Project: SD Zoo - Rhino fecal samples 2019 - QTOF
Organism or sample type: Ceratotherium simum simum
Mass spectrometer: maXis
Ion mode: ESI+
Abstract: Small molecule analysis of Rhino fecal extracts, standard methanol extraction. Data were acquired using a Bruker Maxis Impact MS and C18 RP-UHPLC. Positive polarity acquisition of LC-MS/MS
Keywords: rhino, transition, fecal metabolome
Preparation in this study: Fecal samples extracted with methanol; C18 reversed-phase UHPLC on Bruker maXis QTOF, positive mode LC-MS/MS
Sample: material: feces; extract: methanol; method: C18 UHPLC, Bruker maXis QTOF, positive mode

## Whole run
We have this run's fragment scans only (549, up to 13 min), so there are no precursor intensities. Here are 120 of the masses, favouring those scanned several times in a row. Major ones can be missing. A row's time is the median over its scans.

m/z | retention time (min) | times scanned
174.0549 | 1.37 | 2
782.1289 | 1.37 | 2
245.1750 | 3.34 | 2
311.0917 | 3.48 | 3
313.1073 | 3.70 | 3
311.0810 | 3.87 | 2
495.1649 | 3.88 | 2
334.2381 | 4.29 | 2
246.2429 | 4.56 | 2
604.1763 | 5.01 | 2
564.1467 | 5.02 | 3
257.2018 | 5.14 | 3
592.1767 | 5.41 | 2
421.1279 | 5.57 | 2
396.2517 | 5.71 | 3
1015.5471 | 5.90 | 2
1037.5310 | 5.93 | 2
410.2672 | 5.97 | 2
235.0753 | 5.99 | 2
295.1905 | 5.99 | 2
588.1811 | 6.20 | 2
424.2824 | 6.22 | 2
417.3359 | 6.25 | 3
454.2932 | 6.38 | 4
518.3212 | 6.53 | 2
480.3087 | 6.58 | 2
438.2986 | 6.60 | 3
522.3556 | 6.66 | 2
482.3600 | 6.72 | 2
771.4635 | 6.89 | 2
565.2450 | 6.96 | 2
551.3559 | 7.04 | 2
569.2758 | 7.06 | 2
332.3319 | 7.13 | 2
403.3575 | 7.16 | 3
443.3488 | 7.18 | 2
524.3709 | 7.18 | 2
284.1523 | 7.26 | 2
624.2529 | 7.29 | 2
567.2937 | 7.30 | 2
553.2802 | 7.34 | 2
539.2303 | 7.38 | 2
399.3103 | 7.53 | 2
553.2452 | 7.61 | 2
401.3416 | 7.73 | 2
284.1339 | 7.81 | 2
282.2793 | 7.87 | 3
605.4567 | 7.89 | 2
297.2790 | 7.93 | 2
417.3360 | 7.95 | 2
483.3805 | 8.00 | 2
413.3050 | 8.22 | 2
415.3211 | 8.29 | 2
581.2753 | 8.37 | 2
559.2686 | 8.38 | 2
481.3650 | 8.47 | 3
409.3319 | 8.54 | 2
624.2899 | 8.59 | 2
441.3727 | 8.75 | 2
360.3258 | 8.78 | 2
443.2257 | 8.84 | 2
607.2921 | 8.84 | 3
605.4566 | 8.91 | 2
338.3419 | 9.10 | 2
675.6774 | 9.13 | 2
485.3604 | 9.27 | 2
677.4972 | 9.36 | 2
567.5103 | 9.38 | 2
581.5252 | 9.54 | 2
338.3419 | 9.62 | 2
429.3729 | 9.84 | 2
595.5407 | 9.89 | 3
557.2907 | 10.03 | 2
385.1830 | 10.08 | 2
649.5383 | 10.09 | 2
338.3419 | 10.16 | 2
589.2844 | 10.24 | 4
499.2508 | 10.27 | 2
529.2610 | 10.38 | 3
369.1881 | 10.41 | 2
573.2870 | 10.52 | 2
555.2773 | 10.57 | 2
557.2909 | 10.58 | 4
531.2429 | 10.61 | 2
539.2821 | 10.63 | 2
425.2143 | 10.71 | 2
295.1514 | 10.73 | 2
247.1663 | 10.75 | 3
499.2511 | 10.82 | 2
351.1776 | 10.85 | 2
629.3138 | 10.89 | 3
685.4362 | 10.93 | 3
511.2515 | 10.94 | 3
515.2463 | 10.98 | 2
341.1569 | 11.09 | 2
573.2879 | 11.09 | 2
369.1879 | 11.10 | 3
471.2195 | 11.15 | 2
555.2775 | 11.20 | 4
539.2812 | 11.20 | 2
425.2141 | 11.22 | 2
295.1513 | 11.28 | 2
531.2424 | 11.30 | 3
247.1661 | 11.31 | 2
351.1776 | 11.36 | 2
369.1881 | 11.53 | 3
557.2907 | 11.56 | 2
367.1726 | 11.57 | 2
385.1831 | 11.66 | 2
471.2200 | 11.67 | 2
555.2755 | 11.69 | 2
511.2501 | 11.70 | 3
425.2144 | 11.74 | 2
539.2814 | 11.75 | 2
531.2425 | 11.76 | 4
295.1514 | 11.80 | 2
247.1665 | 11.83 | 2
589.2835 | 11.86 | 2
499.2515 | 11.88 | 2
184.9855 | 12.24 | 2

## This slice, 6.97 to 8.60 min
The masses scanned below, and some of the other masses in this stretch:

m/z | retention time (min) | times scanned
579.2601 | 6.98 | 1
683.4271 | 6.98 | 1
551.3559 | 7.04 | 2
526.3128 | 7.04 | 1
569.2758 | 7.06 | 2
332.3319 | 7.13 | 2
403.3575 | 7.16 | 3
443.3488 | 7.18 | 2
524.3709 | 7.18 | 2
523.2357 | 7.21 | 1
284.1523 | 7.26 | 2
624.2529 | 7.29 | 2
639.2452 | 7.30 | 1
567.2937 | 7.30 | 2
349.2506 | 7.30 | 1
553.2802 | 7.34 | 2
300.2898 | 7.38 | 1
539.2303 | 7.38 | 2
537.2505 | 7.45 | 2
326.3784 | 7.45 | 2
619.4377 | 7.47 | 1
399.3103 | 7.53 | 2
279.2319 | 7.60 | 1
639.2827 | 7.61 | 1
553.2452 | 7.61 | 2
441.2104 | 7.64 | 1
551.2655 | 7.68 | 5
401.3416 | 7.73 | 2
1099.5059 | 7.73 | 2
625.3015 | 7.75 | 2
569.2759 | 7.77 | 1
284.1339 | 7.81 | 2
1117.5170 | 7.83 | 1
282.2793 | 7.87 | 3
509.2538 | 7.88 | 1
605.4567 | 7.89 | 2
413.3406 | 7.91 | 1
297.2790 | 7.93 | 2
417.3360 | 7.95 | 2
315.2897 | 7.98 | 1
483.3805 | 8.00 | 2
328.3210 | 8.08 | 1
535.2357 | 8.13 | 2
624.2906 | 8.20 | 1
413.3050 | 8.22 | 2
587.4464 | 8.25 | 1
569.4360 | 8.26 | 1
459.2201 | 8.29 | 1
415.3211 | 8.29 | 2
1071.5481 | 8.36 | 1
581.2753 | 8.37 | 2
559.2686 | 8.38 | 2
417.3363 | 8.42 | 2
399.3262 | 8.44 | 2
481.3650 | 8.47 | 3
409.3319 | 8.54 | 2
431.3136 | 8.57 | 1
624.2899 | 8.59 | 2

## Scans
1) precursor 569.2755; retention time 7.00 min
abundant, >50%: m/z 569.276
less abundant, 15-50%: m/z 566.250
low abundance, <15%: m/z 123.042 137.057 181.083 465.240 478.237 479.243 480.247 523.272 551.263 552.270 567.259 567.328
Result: Best ion formula, uncertain: C32H41O9+.

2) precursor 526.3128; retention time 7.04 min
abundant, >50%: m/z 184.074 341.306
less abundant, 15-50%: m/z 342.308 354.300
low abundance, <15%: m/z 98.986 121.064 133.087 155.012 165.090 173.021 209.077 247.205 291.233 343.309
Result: Probably LPS 18:0, C24H48NO9P, as [M+H]+. Estimated probability 0.76.
Fragment ions:
  m/z 354.300 C21H40NO3+
  m/z 341.306 C21H41O3+
  m/z 247.205 C17H27O+
  m/z 184.074 C5H15NO4P+
  m/z 173.021 C3H10O6P+
  m/z 133.087 C6H13O3+
  m/z 121.064 C8H9O+

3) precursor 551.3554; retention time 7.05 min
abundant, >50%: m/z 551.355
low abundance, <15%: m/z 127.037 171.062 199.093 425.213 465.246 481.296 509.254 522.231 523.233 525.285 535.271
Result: C29H52NaO8+; most likely C29H52O8 as [M+Na]+. No structure assigned.

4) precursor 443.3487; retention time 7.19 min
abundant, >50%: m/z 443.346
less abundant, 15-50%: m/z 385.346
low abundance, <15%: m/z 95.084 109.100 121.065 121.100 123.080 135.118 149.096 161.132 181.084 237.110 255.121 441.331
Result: Low-mass fragments fit 149.096 C10H13O+, 135.118 C10H15+, 123.080 C8H11O+, 121.065 C8H9O+. No formula scored well. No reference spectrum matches.

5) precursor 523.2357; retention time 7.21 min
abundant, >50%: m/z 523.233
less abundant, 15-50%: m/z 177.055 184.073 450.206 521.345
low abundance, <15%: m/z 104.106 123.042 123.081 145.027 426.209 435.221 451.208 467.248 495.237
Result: Low-mass fragments fit 123.081 C8H11O+. No formula scored well. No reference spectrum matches.

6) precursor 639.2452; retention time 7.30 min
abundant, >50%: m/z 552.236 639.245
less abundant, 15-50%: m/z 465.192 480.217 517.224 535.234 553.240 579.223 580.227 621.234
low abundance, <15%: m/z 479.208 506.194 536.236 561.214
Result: C35H35N4O8+; most likely C35H34N4O8 as [M+H]+. No structure assigned.

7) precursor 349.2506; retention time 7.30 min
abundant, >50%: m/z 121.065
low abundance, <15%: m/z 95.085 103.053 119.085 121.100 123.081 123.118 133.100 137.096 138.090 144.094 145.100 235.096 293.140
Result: Low-mass fragments fit 123.081 C8H11O+, 121.065 C8H9O+. Tentative formulas, best first: C18H38O4P+, score 0.15. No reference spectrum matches.

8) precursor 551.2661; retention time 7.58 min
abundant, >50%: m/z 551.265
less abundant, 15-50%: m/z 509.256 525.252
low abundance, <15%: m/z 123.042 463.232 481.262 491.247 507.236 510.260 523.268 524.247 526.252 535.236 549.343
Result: Best ion formula, uncertain: C33H35N4O4+. This scan alone may not settle the call.

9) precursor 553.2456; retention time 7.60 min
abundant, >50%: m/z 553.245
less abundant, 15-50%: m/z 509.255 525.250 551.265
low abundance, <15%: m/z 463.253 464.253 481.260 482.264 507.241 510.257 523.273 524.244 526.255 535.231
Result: C32H33N4O5+; most likely C32H32N4O5 as [M+H]+. No structure assigned. Estimated probability 0.78.
Fragment ions:
  m/z 553.245 precursor
  m/z 525.250 C31H33N4O4+ (loss of CO)
  m/z 524.244 C31H32N4O4+•
  m/z 509.255 C31H33N4O3+ (loss of CO2)
  m/z 507.241 C31H31N4O3+ (loss of CH2O2)
  m/z 481.260 C30H33N4O2+ (loss of C2O3)

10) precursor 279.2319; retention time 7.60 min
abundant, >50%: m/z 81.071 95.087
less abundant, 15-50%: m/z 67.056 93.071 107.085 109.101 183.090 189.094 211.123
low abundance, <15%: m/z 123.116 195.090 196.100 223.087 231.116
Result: Ion formula C18H31O2+; adduct and structure open. Estimated probability 1.00.
Fragment ions:
  m/z 123.116 C9H15+
  m/z 109.101 C8H13+
  m/z 107.085 C8H11+
  m/z 95.087 C7H11+
  m/z 93.071 C7H9+
  m/z 81.071 C6H9+

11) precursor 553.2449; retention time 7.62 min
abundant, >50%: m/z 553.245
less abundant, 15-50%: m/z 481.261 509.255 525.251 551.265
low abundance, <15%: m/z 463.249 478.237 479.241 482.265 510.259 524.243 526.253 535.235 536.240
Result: C32H33N4O5+; most likely C32H32N4O5 as [M+H]+. No structure assigned. Estimated probability 0.78.
Fragment ions:
  m/z 553.245 precursor
  m/z 535.235 C32H31N4O4+ (loss of H2O)
  m/z 525.251 C31H33N4O4+ (loss of CO)
  m/z 524.243 C31H32N4O4+•
  m/z 509.255 C31H33N4O3+ (loss of CO2)
  m/z 481.261 C30H33N4O2+ (loss of C2O3)
  m/z 463.249 C30H31N4O+ (loss of C2H2O4)

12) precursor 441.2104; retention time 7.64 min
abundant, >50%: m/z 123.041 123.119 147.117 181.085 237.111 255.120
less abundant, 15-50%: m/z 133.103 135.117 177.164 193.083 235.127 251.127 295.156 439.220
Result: C20H34NaO9+; most likely C20H34O9 as [M+Na]+. No structure assigned. This scan alone may not settle the call. Estimated probability 0.70.
Fragment ions:
  m/z 177.164 C13H21+
  m/z 147.117 C11H15+
  m/z 135.117 C10H15+

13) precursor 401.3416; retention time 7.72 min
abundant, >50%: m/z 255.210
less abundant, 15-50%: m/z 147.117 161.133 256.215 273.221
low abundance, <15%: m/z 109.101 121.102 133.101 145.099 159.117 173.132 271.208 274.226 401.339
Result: C27H45O2+; most likely C27H44O2 as [M+H]+. No structure assigned. Estimated probability 0.77.
Fragment ions:
  m/z 401.339 precursor
  m/z 273.221 C19H29O+
  m/z 255.210 C19H27+
  m/z 173.132 C13H17+
  m/z 161.133 C12H17+
  m/z 159.117 C12H15+
  m/z 147.117 C11H15+
  m/z 133.101 C10H13+
  m/z 121.102 C9H13+
  m/z 109.101 C8H13+
Chance of each structure:
  C=C(C)CCC1OC2CC3C4CCC5CC(O)CCC5(C)C4CCC3(C)C2C1C as [M+H]+ 0.28
  CC(CO)CCC1OC2CC3C4CCC5CC(O)CCC5(C)C4CCC3(C)C2C1C as [M+H-H2O]+ 0.06
  CC(CO)CCC1OC2CC3C4CC=C5CCCCC5(C)C4CCC3(C)C2C1C as [M+H]+ 0.05
  Sapogenins, CC1CCC2(OC1)OC1CC3C4CCC5CCCCC5(C)C4CCC3(C)C1C2C as [M+H]+ 0.04
  not listed 0.57

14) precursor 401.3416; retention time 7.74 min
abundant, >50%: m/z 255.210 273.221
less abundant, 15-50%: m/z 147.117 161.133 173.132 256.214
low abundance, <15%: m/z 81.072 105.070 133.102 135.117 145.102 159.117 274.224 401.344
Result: C27H45O2+; most likely C27H44O2 as [M+H]+. No structure assigned. Estimated probability 0.77.
Fragment ions:
  m/z 401.344 precursor
  m/z 273.221 C19H29O+
  m/z 255.210 C19H27+
  m/z 173.132 C13H17+
  m/z 161.133 C12H17+
  m/z 159.117 C12H15+
  m/z 147.117 C11H15+
  m/z 145.102 C11H13+
  m/z 135.117 C10H15+
  m/z 133.102 C10H13+
Chance of each structure:
  C=C(C)CCC1OC2CC3C4CCC5CC(O)CCC5(C)C4CCC3(C)C2C1C as [M+H]+ 0.28
  CC(CO)CCC1OC2CC3C4CCC5CC(O)CCC5(C)C4CCC3(C)C2C1C as [M+H-H2O]+ 0.06
  CC(CO)CCC1OC2CC3C4CC=C5CCCCC5(C)C4CCC3(C)C2C1C as [M+H]+ 0.05
  Sapogenins, CC1CCC2(OC1)OC1CC3C4CCC5CCCCC5(C)C4CCC3(C)C1C2C as [M+H]+ 0.04
  not listed 0.57

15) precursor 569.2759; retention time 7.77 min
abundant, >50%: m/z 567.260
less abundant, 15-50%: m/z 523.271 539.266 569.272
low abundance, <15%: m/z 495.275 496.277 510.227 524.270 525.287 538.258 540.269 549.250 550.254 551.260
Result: Best ion formula, uncertain: C33H37N4O5+.

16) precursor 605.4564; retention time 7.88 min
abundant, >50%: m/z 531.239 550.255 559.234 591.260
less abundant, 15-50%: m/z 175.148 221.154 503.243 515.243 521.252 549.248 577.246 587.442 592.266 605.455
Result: Best ion formula, uncertain: C40H61O4+. This spectrum alone may not be enough to confirm it. Some main peaks are unassigned, so the spectrum may be mixed.

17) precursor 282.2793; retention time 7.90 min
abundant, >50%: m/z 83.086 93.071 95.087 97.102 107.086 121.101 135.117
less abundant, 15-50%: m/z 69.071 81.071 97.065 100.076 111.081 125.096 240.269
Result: C18H36NO+; most likely C18H35NO as [M+H]+. No structure assigned. Estimated probability 0.79. Class: Fatty Acyls.
Fragment ions:
  m/z 240.269 C16H34N+ (loss of C2H2O)
  m/z 135.117 C10H15+
  m/z 125.096 C8H13O+
  m/z 121.101 C9H13+
  m/z 111.081 C7H11O+
  m/z 107.086 C8H11+
  m/z 100.076 C5H10NO+
  m/z 97.102 C7H13+
  m/z 97.065 C6H9O+
  m/z 93.071 C7H9+
  m/z 83.086 C6H11+
  m/z 81.071 C6H9+
  m/z 69.071 C5H9+

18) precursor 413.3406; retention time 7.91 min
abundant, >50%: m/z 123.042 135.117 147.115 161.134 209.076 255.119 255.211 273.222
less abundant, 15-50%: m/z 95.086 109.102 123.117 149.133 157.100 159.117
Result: Best ion formula, uncertain: C28H45O2+. Estimated probability 0.66.
Fragment ions:
  m/z 273.222 C19H29O+
  m/z 255.211 C19H27+
  m/z 159.117 C12H15+
  m/z 149.133 C11H17+
  m/z 135.117 C10H15+
  m/z 123.117 C9H15+
  m/z 109.102 C8H13+
  m/z 95.086 C7H11+

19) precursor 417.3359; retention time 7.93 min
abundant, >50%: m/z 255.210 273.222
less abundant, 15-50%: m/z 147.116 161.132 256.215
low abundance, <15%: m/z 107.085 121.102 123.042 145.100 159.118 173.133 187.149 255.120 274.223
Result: Tentatively Tigogenin, CC1CCC2(OC1)OC1CC3C4CCC5CC(O)CCC5(C)C4CCC3(C)C1C2C (C27H44O3, [M+H]+). Estimated probability 0.56. Class: Prenol lipids.
Fragment ions:
  m/z 273.222 C19H29O+
  m/z 255.210 C19H27+
  m/z 187.149 C14H19+
  m/z 173.133 C13H17+
  m/z 161.132 C12H17+
  m/z 159.118 C12H15+
  m/z 147.116 C11H15+
  m/z 121.102 C9H13+
  m/z 107.085 C8H11+
Chance of each structure for C27H44O3 [M+H]+:
  Tigogenin, CC1CCC2(OC1)OC1CC3C4CCC5CC(O)CCC5(C)C4CCC3(C)C1C2C 0.56
  CC1CCC2(OC1)OC1CC3C4CCC5CCC(O)CC5(C)C4CCC3(C)C1C2C 0.09
  CC1=C(CCC(C)CO)OC2CC3C4CCC5CC(O)CCC5(C)C4CCC3(C)C12 0.03
  not listed 0.32

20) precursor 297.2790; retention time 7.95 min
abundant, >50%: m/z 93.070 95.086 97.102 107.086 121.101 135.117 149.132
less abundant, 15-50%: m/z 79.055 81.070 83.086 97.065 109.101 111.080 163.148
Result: C19H37O2+; most likely C19H36O2 as [M+H]+. No structure assigned. Estimated probability 0.82. Class: Fatty Acyls.
Fragment ions:
  m/z 163.148 C12H19+
  m/z 149.132 C11H17+
  m/z 135.117 C10H15+
  m/z 121.101 C9H13+
  m/z 111.080 C7H11O+
  m/z 109.101 C8H13+
  m/z 107.086 C8H11+
  m/z 97.102 C7H13+
  m/z 97.065 C6H9O+
  m/z 95.086 C7H11+
  m/z 93.070 C7H9+
  m/z 83.086 C6H11+
  m/z 81.070 C6H9+
  m/z 79.055 C6H7+

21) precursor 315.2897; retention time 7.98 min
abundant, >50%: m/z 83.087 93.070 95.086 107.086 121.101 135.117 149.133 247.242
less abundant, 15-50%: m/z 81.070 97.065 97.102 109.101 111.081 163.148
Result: C19H39O3+; most likely C19H38O3 as [M+H]+. No structure assigned. Estimated probability 0.99.
Fragment ions:
  m/z 247.242 C18H31+
  m/z 163.148 C12H19+
  m/z 149.133 C11H17+
  m/z 135.117 C10H15+
  m/z 121.101 C9H13+
  m/z 111.081 C7H11O+
  m/z 109.101 C8H13+
  m/z 107.086 C8H11+
  m/z 97.102 C7H13+
  m/z 97.065 C6H9O+
  m/z 95.086 C7H11+
  m/z 93.070 C7H9+
  m/z 81.070 C6H9+

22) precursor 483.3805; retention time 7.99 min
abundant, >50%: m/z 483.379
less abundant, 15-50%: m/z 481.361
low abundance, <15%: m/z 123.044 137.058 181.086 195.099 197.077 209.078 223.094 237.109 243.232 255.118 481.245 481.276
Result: No formula scored well. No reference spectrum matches.

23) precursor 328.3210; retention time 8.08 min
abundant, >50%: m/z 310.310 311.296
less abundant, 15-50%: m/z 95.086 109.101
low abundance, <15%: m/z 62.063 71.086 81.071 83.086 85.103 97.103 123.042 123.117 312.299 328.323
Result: Likely NAE 18:0, CCCCCCCCCCCCCCCCCC(=O)NCCO or a close isomer (C20H41NO2, [M+H]+). Estimated probability 0.79.
Fragment ions:
  m/z 328.323 precursor
  m/z 311.296 C20H39O2+ (loss of NH3)
  m/z 310.310 C20H40NO+ (loss of H2O)
  m/z 123.117 C9H15+
  m/z 109.101 C8H13+
  m/z 95.086 C7H11+
  m/z 83.086 C6H11+
  m/z 81.071 C6H9+
  m/z 71.086 C5H11+

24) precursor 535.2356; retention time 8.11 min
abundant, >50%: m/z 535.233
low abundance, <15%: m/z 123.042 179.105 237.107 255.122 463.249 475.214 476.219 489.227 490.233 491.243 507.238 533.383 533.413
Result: Precursor loses C2H4O2 to 475.214. No formula scored well. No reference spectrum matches.

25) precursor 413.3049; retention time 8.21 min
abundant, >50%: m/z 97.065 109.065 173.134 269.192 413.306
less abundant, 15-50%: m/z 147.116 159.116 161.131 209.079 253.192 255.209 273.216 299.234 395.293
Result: Low-mass fragments fit 109.065 C7H9O+, 97.065 C6H9O+. No formula scored well. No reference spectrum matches.

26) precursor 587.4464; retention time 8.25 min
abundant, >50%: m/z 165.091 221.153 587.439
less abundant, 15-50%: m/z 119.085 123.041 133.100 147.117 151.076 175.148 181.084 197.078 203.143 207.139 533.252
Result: Low-mass fragments fit 165.091 C10H13O2+, 147.117 C11H15+. No formula scored well. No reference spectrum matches.

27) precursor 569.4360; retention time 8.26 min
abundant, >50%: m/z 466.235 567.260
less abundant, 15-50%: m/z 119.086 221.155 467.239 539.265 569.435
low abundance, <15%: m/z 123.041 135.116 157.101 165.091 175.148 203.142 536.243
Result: Ion formula C40H57O2+; adduct and structure open.

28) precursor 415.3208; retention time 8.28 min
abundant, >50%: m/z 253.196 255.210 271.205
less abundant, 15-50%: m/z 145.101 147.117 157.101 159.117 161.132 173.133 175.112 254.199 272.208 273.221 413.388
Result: Likely diosgenin, CC1CCC2(OC1)OC1CC3C4CC=C5CC(O)CCC5(C)C4CCC3(C)C1C2C or a close isomer (C27H42O3, [M+H]+). Estimated probability 0.73.
Fragment ions:
  m/z 273.221 C19H29O+
  m/z 271.205 C19H27O+
  m/z 253.196 C19H25+
  m/z 175.112 C12H15O+
  m/z 173.133 C13H17+
  m/z 161.132 C12H17+
  m/z 159.117 C12H15+
  m/z 157.101 C12H13+
  m/z 147.117 C11H15+
  m/z 145.101 C11H13+
Chance of each structure for C27H42O3 [M+H]+:
  diosgenin, CC1CCC2(OC1)OC1CC3C4CC=C5CC(O)CCC5(C)C4CCC3(C)C1C2C 0.41
  CC1CCC2(OC1)OC1CC3C4CC(O)C5CC=CCC5(C)C4CCC3(C)C1C2C 0.07
  Pseudodiosgenin, CC1=C(CCC(C)CO)OC2CC3C4CC=C5CC(O)CCC5(C)C4CCC3(C)C12 0.04
  not listed 0.48

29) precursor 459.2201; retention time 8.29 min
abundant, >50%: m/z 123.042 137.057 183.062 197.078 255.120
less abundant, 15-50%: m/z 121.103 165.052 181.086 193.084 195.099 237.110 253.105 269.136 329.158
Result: No formula scored well. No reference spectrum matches.

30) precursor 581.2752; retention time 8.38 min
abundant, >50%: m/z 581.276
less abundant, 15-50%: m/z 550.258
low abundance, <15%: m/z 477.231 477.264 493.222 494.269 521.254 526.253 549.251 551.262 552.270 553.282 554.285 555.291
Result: Precursor loses CO to 553.282, CH4O to 549.251, C2H4O2 to 521.254. No formula scored well. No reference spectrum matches.

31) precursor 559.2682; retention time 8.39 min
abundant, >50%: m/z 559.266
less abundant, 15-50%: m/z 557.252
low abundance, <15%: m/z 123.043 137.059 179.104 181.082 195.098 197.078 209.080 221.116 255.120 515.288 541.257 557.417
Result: Best ion formula, uncertain: C33H36N4NaO3+. This scan alone may not settle the call. Estimated probability 0.74.
Fragment ions:
  m/z 559.266 precursor
  m/z 541.257 C33H34N4NaO2+ (loss of H2O)

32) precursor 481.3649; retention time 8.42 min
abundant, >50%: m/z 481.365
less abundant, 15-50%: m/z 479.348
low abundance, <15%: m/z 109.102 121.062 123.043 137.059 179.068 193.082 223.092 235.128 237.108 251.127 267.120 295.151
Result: Low-mass fragments fit 109.102 C8H13+. No formula scored well. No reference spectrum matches.

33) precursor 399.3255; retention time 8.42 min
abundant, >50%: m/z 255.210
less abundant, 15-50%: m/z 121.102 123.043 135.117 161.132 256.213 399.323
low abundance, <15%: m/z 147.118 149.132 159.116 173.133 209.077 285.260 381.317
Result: Ion formula C27H43O2+; adduct and structure open.

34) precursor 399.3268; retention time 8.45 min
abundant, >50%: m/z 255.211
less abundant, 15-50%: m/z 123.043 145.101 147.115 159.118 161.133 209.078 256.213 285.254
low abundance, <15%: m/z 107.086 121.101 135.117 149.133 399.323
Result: Ion formula C27H43O2+; adduct and structure open. Estimated probability 1.00.
Fragment ions:
  m/z 399.323 precursor
  m/z 255.211 C19H27+
  m/z 161.133 C12H17+
  m/z 159.118 C12H15+
  m/z 149.133 C11H17+
  m/z 145.101 C11H13+
  m/z 135.117 C10H15+
  m/z 121.101 C9H13+
  m/z 107.086 C8H11+

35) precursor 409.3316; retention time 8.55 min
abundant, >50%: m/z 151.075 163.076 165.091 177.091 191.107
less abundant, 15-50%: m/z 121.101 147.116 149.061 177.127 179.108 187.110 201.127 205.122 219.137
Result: Tentative formulas, best first: C25H45O4+, score 0.80. If right, neutral C25H44O4, [M+H]+. Under C25H45O4+: assigned product ions: 205.122 C13H17O2+, 201.127 C14H17O+, 191.107 C12H15O2+, 177.127 C12H17O+, 177.091 C11H13O2+, 165.091 C10H13O2+, 163.076 C10H11O2+, 151.075 C9H11O2+, 121.101 C9H13+. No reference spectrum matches.

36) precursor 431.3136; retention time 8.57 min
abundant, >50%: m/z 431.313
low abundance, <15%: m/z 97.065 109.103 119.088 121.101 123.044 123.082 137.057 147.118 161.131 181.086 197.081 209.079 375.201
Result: Best ion formula, uncertain: C22H43N2O6+. This spectrum alone may not be enough to confirm it.

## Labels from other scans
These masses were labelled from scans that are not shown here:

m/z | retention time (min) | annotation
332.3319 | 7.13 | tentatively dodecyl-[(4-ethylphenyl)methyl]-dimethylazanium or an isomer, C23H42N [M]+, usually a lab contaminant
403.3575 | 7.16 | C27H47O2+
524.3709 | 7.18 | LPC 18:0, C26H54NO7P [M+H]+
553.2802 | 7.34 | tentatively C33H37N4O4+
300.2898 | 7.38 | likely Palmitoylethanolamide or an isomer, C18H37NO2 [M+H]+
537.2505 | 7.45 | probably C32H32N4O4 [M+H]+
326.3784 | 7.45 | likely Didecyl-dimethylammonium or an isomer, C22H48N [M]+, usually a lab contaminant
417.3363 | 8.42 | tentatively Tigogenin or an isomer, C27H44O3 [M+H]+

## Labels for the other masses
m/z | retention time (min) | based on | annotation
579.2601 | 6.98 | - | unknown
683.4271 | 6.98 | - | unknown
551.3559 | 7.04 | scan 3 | probably C29H52O8 [M+Na]+
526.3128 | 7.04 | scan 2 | likely LPS 18:0, C24H48NO9P [M+H]+
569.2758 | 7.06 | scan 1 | tentatively C32H41O9+
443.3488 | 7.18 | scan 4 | unknown
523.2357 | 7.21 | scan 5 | unknown
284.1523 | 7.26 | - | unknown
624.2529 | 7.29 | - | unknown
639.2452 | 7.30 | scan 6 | probably C35H34N4O8 [M+H]+
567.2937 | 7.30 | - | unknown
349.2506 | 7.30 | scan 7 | unknown
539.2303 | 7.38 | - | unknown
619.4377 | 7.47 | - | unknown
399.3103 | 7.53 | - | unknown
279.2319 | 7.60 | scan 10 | C18H31O2+
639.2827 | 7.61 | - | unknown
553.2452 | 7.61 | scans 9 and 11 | probably C32H32N4O5 [M+H]+
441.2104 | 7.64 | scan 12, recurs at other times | probably C20H34O9 [M+Na]+ (perhaps background, or a peak's tail)
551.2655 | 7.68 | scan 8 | tentatively C33H35N4O4+
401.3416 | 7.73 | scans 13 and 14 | probably C27H44O2 [M+H]+
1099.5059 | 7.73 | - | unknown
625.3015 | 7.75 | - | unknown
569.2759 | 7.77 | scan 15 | tentatively C33H37N4O5+
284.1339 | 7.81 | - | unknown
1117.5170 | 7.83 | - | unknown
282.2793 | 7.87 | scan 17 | probably C18H35NO [M+H]+
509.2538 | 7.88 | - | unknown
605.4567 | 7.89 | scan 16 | tentatively C40H61O4+ (the spectrum may be mixed)
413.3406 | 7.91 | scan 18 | tentatively C28H45O2+
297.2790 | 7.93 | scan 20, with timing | probably [M+H-H2O]+ of the molecule that gives 315.2897 (C19H38O3)
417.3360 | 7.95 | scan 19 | tentatively Tigogenin, C27H44O3 [M+H]+
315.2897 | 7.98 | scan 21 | probably C19H38O3 [M+H]+
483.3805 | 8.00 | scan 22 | unknown
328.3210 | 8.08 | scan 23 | likely NAE 18:0 or an isomer, C20H41NO2 [M+H]+
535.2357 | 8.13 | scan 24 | unknown
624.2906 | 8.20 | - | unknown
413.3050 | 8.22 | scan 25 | unknown
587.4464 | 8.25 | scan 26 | unknown
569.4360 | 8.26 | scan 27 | probably C40H57O2+
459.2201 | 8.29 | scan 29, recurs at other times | unknown (perhaps background, or a peak's tail)
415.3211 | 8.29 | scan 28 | likely diosgenin or an isomer, C27H42O3 [M+H]+
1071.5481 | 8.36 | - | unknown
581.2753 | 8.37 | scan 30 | unknown
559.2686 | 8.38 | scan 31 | tentatively C33H36N4NaO3+
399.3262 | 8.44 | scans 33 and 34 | probably C27H43O2+
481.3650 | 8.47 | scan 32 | unknown
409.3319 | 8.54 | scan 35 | unknown
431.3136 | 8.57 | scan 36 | tentatively C22H43N2O6+
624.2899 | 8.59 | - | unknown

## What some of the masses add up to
- At 7.98 min, 2 masses probably come from one molecule, C19H38O3: 315.2897 [M+H]+ and 297.2790 [M+H-H2O]+.